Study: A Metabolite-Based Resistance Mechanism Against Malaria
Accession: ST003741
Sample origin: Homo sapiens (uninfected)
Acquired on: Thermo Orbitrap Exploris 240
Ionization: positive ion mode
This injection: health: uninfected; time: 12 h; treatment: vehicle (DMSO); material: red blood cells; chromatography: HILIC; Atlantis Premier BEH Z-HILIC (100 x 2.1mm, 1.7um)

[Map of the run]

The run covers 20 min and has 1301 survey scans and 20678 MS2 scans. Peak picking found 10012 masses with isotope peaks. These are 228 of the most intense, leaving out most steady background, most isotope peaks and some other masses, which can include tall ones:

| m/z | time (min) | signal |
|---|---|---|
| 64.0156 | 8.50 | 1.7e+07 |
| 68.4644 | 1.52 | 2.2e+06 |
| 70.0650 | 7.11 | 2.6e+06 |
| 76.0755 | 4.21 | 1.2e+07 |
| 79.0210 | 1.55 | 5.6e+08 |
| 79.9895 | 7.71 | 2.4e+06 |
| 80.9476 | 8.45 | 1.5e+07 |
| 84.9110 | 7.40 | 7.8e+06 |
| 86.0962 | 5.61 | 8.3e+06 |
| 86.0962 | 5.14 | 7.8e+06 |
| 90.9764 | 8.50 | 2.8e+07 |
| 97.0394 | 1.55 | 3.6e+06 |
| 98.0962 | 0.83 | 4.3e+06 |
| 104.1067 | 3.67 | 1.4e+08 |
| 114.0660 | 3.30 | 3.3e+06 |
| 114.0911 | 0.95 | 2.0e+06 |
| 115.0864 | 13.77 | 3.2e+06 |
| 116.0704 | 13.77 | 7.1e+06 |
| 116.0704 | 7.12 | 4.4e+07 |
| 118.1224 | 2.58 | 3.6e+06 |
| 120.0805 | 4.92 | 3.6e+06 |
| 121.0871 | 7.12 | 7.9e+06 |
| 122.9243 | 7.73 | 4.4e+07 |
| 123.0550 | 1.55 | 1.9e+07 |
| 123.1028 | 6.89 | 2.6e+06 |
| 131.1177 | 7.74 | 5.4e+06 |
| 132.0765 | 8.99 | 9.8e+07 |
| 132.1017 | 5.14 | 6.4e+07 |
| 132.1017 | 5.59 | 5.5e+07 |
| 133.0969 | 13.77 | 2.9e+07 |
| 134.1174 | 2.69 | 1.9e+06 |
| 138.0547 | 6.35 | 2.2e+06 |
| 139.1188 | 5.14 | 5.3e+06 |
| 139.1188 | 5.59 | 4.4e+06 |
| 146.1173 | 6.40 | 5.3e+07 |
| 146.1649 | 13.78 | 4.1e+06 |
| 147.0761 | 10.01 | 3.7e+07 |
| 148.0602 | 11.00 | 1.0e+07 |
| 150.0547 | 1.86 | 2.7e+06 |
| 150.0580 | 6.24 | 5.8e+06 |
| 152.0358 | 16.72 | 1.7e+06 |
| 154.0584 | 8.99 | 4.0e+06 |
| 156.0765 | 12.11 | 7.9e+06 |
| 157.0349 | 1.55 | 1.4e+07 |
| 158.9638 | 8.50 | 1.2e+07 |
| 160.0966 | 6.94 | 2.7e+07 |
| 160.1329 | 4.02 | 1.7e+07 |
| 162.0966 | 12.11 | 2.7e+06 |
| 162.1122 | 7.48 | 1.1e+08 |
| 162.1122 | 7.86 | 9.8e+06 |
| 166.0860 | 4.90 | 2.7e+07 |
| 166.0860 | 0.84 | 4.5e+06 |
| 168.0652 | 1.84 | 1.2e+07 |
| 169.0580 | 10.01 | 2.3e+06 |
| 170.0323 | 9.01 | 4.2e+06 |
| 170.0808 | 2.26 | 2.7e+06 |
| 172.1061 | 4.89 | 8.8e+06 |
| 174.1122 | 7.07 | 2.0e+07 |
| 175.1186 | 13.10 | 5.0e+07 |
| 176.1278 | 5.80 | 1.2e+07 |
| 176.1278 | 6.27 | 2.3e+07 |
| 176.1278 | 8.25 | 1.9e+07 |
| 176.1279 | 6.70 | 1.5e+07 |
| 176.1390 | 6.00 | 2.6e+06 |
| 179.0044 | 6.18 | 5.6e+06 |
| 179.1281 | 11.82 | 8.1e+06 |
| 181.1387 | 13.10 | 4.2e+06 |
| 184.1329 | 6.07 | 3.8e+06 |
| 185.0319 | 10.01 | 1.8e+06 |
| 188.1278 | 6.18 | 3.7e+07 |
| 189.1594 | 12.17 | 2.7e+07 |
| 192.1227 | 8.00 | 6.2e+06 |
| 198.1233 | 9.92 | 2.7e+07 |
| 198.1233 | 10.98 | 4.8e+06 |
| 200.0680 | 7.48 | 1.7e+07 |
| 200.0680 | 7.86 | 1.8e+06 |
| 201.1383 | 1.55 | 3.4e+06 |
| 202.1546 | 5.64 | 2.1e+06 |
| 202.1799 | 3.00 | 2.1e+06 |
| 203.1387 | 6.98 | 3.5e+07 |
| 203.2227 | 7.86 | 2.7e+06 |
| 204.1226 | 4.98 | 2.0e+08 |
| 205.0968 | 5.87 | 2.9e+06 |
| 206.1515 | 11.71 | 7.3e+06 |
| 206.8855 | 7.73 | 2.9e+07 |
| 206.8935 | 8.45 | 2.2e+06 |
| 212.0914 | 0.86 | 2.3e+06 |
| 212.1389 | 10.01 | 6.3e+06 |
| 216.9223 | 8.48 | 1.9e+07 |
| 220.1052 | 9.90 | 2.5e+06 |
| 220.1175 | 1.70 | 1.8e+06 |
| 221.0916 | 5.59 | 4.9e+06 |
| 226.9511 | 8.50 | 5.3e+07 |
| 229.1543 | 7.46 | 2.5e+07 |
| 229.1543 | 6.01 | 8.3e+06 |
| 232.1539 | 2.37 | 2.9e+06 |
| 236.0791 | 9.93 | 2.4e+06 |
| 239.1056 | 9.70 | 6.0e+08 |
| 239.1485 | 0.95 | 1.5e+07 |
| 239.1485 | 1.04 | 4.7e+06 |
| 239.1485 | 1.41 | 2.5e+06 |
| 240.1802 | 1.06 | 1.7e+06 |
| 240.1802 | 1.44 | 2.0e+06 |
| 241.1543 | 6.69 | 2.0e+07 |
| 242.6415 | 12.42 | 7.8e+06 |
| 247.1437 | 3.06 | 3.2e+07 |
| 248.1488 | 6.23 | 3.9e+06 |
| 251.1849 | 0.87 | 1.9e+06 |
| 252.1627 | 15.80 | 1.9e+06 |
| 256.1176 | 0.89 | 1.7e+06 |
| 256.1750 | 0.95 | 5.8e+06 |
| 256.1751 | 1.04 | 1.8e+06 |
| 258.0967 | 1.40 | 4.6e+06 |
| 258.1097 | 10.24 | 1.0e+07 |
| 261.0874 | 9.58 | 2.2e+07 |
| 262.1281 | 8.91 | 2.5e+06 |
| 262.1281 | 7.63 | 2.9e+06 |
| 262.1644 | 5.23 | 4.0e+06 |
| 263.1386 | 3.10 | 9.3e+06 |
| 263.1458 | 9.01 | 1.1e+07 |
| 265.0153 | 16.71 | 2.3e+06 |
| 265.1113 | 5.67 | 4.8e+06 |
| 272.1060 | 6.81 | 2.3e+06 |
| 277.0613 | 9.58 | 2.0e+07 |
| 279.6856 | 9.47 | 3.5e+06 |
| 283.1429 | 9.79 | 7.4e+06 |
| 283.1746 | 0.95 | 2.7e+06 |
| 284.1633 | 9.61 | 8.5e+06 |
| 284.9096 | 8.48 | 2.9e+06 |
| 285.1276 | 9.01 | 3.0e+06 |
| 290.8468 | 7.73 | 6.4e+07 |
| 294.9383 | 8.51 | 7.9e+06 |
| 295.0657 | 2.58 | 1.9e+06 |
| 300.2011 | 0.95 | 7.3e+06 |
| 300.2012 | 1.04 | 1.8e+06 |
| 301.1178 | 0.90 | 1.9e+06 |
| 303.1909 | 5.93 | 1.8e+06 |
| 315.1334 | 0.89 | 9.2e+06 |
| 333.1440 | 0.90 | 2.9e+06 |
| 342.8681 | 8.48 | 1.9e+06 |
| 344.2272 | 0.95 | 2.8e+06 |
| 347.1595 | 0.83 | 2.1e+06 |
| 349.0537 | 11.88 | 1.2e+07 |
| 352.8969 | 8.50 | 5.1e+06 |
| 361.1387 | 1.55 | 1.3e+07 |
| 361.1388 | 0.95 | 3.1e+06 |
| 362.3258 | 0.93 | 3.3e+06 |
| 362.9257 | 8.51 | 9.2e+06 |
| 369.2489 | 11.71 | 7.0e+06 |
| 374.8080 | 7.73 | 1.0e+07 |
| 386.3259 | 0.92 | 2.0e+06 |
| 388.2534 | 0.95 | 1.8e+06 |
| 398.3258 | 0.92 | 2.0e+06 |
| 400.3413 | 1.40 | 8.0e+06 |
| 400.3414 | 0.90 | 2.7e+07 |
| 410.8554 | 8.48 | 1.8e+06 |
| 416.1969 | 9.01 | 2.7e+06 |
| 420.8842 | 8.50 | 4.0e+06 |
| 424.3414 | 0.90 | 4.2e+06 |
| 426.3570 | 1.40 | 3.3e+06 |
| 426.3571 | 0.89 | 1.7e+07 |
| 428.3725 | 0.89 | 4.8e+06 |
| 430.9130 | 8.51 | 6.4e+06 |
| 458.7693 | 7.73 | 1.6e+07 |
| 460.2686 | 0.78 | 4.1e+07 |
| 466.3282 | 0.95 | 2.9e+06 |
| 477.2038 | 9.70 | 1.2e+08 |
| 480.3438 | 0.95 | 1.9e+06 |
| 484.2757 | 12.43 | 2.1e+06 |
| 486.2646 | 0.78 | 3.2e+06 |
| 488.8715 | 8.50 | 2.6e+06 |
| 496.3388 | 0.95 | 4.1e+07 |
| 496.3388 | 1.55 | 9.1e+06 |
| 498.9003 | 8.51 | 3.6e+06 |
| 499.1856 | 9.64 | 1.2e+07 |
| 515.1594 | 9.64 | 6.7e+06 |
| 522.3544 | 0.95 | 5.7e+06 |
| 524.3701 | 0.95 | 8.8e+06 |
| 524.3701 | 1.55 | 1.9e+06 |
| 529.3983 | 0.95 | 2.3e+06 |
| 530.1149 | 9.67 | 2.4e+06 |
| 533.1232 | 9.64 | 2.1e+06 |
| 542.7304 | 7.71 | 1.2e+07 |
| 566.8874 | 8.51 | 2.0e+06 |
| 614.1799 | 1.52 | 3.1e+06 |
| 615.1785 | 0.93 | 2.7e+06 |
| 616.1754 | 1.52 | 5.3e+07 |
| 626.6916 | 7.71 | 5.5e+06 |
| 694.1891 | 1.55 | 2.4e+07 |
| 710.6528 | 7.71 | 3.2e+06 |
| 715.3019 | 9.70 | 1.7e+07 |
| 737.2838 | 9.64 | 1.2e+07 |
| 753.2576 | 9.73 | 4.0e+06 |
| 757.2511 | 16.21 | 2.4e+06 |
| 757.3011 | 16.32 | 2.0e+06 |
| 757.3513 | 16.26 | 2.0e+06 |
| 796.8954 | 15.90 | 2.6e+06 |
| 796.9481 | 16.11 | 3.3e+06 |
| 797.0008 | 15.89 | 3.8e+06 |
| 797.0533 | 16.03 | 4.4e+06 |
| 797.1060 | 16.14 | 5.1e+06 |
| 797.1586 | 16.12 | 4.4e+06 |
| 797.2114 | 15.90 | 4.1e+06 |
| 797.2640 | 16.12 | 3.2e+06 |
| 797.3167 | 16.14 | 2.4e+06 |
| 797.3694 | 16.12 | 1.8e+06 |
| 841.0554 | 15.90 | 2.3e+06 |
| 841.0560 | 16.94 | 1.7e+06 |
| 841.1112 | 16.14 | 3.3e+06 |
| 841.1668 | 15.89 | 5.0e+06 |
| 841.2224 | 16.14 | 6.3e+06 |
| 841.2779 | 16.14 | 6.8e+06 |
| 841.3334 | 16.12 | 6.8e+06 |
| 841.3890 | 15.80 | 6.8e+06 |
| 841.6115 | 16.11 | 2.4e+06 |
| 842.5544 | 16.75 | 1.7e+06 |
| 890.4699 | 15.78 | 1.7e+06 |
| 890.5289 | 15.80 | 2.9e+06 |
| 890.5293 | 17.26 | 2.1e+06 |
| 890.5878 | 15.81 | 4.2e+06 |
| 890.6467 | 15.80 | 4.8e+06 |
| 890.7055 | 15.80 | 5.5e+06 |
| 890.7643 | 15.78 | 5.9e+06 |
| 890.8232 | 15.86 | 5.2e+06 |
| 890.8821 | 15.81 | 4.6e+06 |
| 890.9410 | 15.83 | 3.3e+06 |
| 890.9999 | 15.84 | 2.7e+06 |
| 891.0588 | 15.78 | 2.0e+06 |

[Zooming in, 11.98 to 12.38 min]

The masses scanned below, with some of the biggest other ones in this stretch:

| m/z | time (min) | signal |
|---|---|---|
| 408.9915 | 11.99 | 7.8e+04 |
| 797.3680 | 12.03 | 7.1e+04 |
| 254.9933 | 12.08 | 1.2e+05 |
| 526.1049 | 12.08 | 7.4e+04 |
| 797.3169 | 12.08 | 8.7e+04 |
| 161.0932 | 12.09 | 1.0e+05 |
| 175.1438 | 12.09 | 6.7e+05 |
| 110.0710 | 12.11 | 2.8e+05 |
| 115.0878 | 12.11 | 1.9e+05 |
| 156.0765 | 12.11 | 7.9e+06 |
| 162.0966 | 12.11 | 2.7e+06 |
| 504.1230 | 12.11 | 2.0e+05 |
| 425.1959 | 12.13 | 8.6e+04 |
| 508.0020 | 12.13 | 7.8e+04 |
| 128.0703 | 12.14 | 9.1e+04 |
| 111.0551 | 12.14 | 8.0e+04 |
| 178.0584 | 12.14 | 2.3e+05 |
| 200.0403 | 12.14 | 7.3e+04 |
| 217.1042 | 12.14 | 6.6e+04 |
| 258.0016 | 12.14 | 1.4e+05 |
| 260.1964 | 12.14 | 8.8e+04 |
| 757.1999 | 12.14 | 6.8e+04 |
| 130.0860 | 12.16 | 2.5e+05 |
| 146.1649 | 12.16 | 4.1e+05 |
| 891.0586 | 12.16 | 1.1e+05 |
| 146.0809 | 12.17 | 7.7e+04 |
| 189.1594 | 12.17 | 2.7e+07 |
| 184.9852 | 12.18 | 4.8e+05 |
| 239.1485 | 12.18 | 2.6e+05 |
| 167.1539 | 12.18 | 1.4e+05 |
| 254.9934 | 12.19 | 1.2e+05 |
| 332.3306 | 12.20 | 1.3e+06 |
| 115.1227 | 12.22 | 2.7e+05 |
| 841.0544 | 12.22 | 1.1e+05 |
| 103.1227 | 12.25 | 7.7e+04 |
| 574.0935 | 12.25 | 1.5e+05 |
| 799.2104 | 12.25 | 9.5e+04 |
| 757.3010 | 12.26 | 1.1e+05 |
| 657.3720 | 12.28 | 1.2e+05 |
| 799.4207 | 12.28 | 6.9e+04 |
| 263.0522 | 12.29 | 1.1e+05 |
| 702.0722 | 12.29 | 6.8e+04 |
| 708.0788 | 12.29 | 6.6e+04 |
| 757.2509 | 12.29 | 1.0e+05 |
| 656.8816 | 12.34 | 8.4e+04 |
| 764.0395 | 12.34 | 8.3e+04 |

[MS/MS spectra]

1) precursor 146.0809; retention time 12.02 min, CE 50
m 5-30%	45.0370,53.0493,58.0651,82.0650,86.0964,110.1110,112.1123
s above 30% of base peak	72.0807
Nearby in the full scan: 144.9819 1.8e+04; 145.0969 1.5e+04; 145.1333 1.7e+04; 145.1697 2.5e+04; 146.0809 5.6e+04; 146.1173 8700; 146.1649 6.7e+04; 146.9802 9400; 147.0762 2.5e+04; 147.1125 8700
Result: Ion C6H12NO3+, likely [M+H]+ of C6H11NO3; structure open.
Peak formulas, by exact mass: 58.0651 C3H8N+; 72.0807 C4H10N+; 82.0650 C5H8N+

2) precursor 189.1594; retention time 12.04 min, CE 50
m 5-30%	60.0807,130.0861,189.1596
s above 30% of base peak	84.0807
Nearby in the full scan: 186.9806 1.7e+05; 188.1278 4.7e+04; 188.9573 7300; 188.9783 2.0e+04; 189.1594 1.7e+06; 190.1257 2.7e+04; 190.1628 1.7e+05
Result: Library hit: Nepsilon,nepsilon,nepsilon-trimethyllysine; C9H20N2O2; [M+H]+; C[N+](C)(C)CCCCC(N)C(=O)[O-].
Peak formulas, by exact mass: 60.0807 C3H10N+ protonated trimethylamine; 84.0807 C5H10N+; 130.0861 C6H12NO2+; 189.1596 C9H21N2O2+ precursor

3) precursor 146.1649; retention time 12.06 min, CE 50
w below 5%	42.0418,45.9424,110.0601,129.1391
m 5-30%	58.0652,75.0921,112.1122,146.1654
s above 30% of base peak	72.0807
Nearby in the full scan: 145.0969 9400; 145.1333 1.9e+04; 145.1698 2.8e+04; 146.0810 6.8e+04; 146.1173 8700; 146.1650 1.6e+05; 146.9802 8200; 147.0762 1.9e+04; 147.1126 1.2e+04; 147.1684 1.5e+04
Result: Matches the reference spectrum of spermidine. Formula C7H19N3, ion [M+H]+, structure NCCCCNCCCN.
Peak formulas, by exact mass: 58.0652 C3H8N+; 72.0807 C4H10N+ (*CCCCN); 75.0921 C3H11N2+; 129.1391 C7H17N2+; 146.1654 C7H20N3+ precursor

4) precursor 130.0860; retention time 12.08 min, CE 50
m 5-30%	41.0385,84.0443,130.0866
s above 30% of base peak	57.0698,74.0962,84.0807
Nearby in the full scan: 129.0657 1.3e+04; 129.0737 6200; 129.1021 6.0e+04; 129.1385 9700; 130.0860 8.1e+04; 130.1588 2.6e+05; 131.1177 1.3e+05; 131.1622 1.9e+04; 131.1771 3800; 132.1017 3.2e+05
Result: Appears at about the same time as scan 2, whose fragments include this mass, so it may be a piece formed before the scan. Without that clue: Ion C6H12NO2+, likely [M+H]+ of C6H11NO2; structure open.
Peak formulas, by exact mass: 41.0385 C3H5+; 57.0698 C4H9+; 74.0962 C4H12N+; 84.0443 C4H6NO+; 84.0807 C5H10N+; 130.0866 C6H12NO2+ precursor
Candidates for C6H11NO2 [M+H]+, with the chance of each: Pipecolic acid, O=C(O)C1CCCCN1 0.20; cycloleucine, NC1(C(=O)O)CCCC1 0.04; 2-imino-3-methylpentanoic acid, CCC(C)C(=N)C(=O)O 0.04; N-(2-methylpropyl)-2-oxoacetamide, CC(C)CNC(=O)C=O 0.03; other 0.69

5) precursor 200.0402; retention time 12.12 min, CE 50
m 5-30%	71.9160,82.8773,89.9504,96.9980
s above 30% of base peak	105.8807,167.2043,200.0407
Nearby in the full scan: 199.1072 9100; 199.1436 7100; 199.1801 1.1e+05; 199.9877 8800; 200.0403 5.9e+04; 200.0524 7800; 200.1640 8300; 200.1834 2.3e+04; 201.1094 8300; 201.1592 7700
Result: Reads as inorganic or metal-containing ion.

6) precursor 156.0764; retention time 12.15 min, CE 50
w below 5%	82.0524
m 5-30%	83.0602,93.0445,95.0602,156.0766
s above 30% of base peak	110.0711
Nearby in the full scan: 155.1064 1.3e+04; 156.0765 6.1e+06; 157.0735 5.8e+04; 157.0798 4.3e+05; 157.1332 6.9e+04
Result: Putatively histidine (C6H9N3O2, [M+H]+): C(c1cnc[nH]1)C(N)C(=O)O.
Peak formulas, by exact mass: 83.0602 C4H7N2+ (*Cc1cnc[nH]1); 93.0445 C5H5N2+; 95.0602 C5H7N2+; 110.0711 C5H8N3+ histidine immonium; 156.0766 C6H10N3O2+ precursor

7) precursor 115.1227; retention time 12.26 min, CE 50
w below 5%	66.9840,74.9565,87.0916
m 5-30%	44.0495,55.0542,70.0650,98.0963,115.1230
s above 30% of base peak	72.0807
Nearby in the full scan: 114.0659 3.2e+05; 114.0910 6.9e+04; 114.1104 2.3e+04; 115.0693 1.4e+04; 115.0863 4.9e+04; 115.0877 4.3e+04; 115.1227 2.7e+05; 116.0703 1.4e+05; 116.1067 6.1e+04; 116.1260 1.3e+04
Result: Ion C6H15N2+, likely [M+H]+ of C6H14N2; structure open.
Peak formulas, by exact mass: 44.0495 C2H6N+; 55.0542 C4H7+; 70.0650 C4H8N+; 72.0807 C4H10N+; 87.0916 C4H11N2+; 98.0963 C6H12N+; 115.1230 C6H15N2+ precursor
Candidates for C6H14N2 [M+H]+, with the chance of each: 2,4,5-trimethylimidazolidine, CC1NC(C)C(C)N1 0.05; 2-methyl-1,3-diazepane, CC1NCCCCN1 0.04; N'-ethenylbutane-1,4-diamine, C=CNCCCCN 0.04; 2-(aziridin-1-yl)-2-methylpropan-1-amine, CC(C)(CN)N1CC1 0.03; other 0.84

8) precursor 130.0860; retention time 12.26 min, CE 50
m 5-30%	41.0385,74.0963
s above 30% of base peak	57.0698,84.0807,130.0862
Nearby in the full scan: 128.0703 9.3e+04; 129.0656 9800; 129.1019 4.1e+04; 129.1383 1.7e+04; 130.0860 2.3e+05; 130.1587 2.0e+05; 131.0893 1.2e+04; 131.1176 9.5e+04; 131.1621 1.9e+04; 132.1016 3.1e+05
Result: This mass peaks at the same time as that of scan 2, which has this ion among its fragments, so it may be a piece broken off in the ion source. Going by this scan only: Ion formula C6H12NO2+; adduct and structure open. May be an in-source fragment.
Peak formulas, by exact mass: 41.0385 C3H5+; 57.0698 C4H9+; 74.0963 C4H12N+; 84.0807 C5H10N+; 130.0862 C6H12NO2+ precursor

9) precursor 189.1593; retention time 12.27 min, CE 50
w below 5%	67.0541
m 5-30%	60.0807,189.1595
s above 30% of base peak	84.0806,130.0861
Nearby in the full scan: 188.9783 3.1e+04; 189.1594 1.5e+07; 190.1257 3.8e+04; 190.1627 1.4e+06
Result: Neutral formula C9H20N2O2 ([M+H]+); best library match Nepsilon,nepsilon,nepsilon-trimethyllysine, SMILES C[N+](C)(C)CCCCC(N)C(=O)[O-].
Peak formulas, by exact mass: 60.0807 C3H10N+ protonated trimethylamine; 67.0541 C5H7+; 84.0806 C5H10N+; 130.0861 C6H12NO2+; 189.1595 C9H21N2O2+ precursor

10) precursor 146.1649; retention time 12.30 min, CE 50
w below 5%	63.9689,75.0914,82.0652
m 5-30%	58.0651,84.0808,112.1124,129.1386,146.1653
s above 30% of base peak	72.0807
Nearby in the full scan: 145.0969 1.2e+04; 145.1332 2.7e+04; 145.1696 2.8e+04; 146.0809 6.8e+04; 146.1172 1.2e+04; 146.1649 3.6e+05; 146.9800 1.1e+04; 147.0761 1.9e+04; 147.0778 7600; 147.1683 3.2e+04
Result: [M+H]+ of spermidine (C7H19N3); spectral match. NCCCCNCCCN.
Peak formulas, by exact mass: 58.0651 C3H8N+; 72.0807 C4H10N+ (*CCCCN); 75.0914 C3H11N2+; 129.1386 C7H17N2+; 146.1653 C7H20N3+ precursor

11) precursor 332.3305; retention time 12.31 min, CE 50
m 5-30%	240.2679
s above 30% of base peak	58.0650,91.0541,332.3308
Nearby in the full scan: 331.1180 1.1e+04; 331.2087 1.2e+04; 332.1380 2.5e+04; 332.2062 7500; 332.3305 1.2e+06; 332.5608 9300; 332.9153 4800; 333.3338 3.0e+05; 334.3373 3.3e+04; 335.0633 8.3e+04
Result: Ion formula C23H42N+; adduct and structure open. Class: Benzene and substituted derivatives.
Peak formulas, by exact mass: 58.0650 C3H8N+; 91.0541 C7H7+; 240.2679 C16H34N+; 332.3308 C23H42N+ precursor

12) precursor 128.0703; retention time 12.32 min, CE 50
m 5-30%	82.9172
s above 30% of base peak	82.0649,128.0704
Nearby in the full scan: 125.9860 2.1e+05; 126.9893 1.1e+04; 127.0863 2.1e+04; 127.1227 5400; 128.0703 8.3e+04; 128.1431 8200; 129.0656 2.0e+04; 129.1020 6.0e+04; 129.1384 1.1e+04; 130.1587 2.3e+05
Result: Ion formula C6H10NO2+; adduct and structure open. This scan alone may not settle the call.
Peak formulas, by exact mass: 82.0649 C5H8N+; 128.0704 C6H10NO2+ precursor
Candidates for C6H9NO2 [M+H]+, with the chance of each: 2,3,4,5-tetrahydropyridine-2-carboxylic acid, O=C(O)C1CCCC=N1 0.23; 4-Methylene-proline, C=C1CNC(C(=O)O)C1 0.08; [(2R)-4-methylidenepyrrolidin-2-yl] formate, C=C1CNC(OC=O)C1 0.03; other 0.66

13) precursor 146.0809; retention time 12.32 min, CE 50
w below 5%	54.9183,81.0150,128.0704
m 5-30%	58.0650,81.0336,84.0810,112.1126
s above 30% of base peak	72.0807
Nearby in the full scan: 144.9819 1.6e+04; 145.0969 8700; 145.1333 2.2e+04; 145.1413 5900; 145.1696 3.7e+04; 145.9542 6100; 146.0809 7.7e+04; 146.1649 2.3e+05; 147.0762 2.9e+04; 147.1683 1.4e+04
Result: Ion C6H12NO3+, likely [M+H]+ of C6H11NO3; structure open.
Peak formulas, by exact mass: 58.0650 C3H8N+; 72.0807 C4H10N+; 81.0336 C5H5O+; 84.0810 C5H10N+; 128.0704 C6H10NO2+

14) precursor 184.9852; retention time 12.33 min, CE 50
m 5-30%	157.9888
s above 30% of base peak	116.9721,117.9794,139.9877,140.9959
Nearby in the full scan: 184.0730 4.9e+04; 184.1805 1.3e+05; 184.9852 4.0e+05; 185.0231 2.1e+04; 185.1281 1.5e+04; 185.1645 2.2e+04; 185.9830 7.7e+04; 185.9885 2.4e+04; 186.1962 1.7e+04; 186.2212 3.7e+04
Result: Reads as inorganic or metal-containing ion.

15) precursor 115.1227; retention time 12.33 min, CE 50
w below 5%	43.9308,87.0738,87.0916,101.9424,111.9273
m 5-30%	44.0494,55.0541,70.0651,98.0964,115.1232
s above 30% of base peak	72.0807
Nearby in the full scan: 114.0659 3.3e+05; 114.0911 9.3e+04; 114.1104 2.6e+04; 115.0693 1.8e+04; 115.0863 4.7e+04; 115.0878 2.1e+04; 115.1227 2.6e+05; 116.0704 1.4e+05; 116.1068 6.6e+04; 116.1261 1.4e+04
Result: Ion C6H15N2+, likely [M+H]+ of C6H14N2; structure open.
Peak formulas, by exact mass: 44.0494 C2H6N+; 55.0541 C4H7+; 70.0651 C4H8N+; 72.0807 C4H10N+; 87.0916 C4H11N2+; 98.0964 C6H12N+; 115.1232 C6H15N2+ precursor
Candidates for C6H14N2 [M+H]+, with the chance of each: 2,4,5-trimethylimidazolidine, CC1NC(C)C(C)N1 0.05; 2-methyl-1,3-diazepane, CC1NCCCCN1 0.04; N'-ethenylbutane-1,4-diamine, C=CNCCCCN 0.04; 2-(aziridin-1-yl)-2-methylpropan-1-amine, CC(C)(CN)N1CC1 0.03; other 0.84

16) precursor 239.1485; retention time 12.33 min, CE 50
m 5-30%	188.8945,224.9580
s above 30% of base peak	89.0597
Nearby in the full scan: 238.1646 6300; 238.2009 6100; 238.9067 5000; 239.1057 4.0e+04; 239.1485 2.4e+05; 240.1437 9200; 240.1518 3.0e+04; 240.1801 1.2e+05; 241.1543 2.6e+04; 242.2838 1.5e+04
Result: [M+H]+ of C10H22O6; best candidate, uncertain: pentaethylene glycol, OCCOCCOCCOCCOCCO.
Peak formulas, by exact mass: 89.0597 C4H9O2+
Candidates for C10H22O6 [M+H]+, with the chance of each: pentaethylene glycol, OCCOCCOCCOCCOCCO 0.52; other 0.48

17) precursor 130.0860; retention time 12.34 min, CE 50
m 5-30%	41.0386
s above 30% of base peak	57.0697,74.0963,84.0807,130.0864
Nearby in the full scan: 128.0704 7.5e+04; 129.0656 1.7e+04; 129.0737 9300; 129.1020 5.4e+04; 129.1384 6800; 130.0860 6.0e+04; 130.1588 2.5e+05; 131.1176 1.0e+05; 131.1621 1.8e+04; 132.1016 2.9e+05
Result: This mass peaks at the same time as that of scan 2, whose fragments include this mass, so it may be a piece formed before the scan. Going by this scan only: Ion formula C6H12NO2+; adduct and structure open. May be an in-source fragment.
Peak formulas, by exact mass: 41.0386 C3H5+; 57.0697 C4H9+; 74.0963 C4H12N+; 84.0807 C5H10N+; 130.0864 C6H12NO2+ precursor

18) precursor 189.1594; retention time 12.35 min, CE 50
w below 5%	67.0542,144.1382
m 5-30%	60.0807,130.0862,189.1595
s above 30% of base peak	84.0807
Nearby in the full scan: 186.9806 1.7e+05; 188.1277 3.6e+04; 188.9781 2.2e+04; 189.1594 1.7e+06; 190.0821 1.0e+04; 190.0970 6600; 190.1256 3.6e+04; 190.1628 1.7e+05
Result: Neutral formula C9H20N2O2 ([M+H]+); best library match Nepsilon,nepsilon,nepsilon-trimethyllysine, SMILES C[N+](C)(C)CCCCC(N)C(=O)[O-].
Peak formulas, by exact mass: 60.0807 C3H10N+ protonated trimethylamine; 67.0542 C5H7+; 84.0807 C5H10N+; 130.0862 C6H12NO2+; 144.1382 C8H18NO+; 189.1595 C9H21N2O2+ precursor

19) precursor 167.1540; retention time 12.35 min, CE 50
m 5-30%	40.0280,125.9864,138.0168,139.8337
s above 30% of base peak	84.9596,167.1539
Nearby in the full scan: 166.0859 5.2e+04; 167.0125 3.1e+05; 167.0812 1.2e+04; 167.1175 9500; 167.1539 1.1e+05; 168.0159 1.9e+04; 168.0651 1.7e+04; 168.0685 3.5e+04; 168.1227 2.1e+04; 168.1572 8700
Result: Ion formula probably C10H19N2+. Some main peaks are unassigned, so the spectrum may be mixed. The spectrum may be mixed.

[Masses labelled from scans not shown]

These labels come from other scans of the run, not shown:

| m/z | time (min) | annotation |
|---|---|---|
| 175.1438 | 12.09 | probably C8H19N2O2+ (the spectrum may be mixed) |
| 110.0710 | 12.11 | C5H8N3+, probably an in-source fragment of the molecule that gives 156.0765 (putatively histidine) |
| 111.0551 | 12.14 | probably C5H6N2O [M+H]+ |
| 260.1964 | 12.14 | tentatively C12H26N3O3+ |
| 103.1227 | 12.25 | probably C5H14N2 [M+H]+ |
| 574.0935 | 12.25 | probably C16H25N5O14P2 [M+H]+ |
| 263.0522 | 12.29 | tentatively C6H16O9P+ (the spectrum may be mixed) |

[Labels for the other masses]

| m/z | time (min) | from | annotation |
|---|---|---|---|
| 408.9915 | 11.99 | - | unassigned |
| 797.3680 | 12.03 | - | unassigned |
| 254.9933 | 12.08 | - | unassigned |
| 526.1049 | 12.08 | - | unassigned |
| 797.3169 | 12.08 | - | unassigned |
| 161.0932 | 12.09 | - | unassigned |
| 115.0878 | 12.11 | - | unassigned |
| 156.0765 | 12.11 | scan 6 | putatively histidine, C6H9N3O2 [M+H]+ |
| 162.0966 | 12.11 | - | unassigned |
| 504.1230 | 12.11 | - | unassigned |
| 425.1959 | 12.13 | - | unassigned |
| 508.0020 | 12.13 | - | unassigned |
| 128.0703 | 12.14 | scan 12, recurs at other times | probably C6H10NO2+ (perhaps background, or a peak's tail) |
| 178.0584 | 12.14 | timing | probably [M+Na]+ of the molecule that gives 156.0765 (putatively histidine) |
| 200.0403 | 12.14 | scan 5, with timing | probably [M+2Na-H]+ of the molecule that gives 156.0765 (putatively histidine) |
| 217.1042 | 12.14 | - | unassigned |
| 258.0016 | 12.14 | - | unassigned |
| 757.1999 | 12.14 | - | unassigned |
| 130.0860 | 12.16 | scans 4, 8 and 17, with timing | C6H12NO2+, probably an in-source fragment of the molecule that gives 189.1594 (putatively Nepsilon,nepsilon,nepsilon-trimethyllysine) |
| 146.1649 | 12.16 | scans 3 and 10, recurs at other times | putatively spermidine, C7H19N3 [M+H]+ (perhaps background, or a peak's tail) |
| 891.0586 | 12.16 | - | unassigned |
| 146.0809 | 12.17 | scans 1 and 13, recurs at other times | probably C6H11NO3 [M+H]+ (perhaps background, or a peak's tail) |
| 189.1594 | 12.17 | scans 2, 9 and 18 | putatively Nepsilon,nepsilon,nepsilon-trimethyllysine, C9H20N2O2 [M+H]+ |
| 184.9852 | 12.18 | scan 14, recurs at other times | probably an inorganic or metal-containing ion (perhaps background, or a peak's tail) |
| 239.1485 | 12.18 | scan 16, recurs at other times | tentatively pentaethylene glycol, C10H22O6 [M+H]+, usually a lab contaminant (perhaps background, or a peak's tail) |
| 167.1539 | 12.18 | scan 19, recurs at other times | tentatively C10H19N2+ (the spectrum may be mixed) (perhaps background, or a peak's tail) |
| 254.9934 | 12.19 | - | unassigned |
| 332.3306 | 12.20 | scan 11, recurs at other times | C23H42N+ (perhaps background, or a peak's tail) |
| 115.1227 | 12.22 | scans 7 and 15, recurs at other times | probably C6H14N2 [M+H]+ (perhaps background, or a peak's tail) |
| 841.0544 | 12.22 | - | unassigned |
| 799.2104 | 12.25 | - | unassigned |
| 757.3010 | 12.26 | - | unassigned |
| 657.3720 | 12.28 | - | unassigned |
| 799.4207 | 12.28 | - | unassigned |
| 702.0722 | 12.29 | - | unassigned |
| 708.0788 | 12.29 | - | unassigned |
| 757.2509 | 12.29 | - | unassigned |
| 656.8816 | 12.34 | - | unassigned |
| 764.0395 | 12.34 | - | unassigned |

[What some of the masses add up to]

- At 12.11 min, 4 masses probably come from one molecule, putatively histidine (C6H9N3O2): 156.0765 [M+H]+, 178.0584 [M+Na]+, 200.0403 [M+2Na-H]+ and 110.0710 fragment.
- At 12.17 min, 2 masses probably come from one molecule, putatively Nepsilon,nepsilon,nepsilon-trimethyllysine (C9H20N2O2): 189.1594 [M+H]+ and 130.0860 fragment.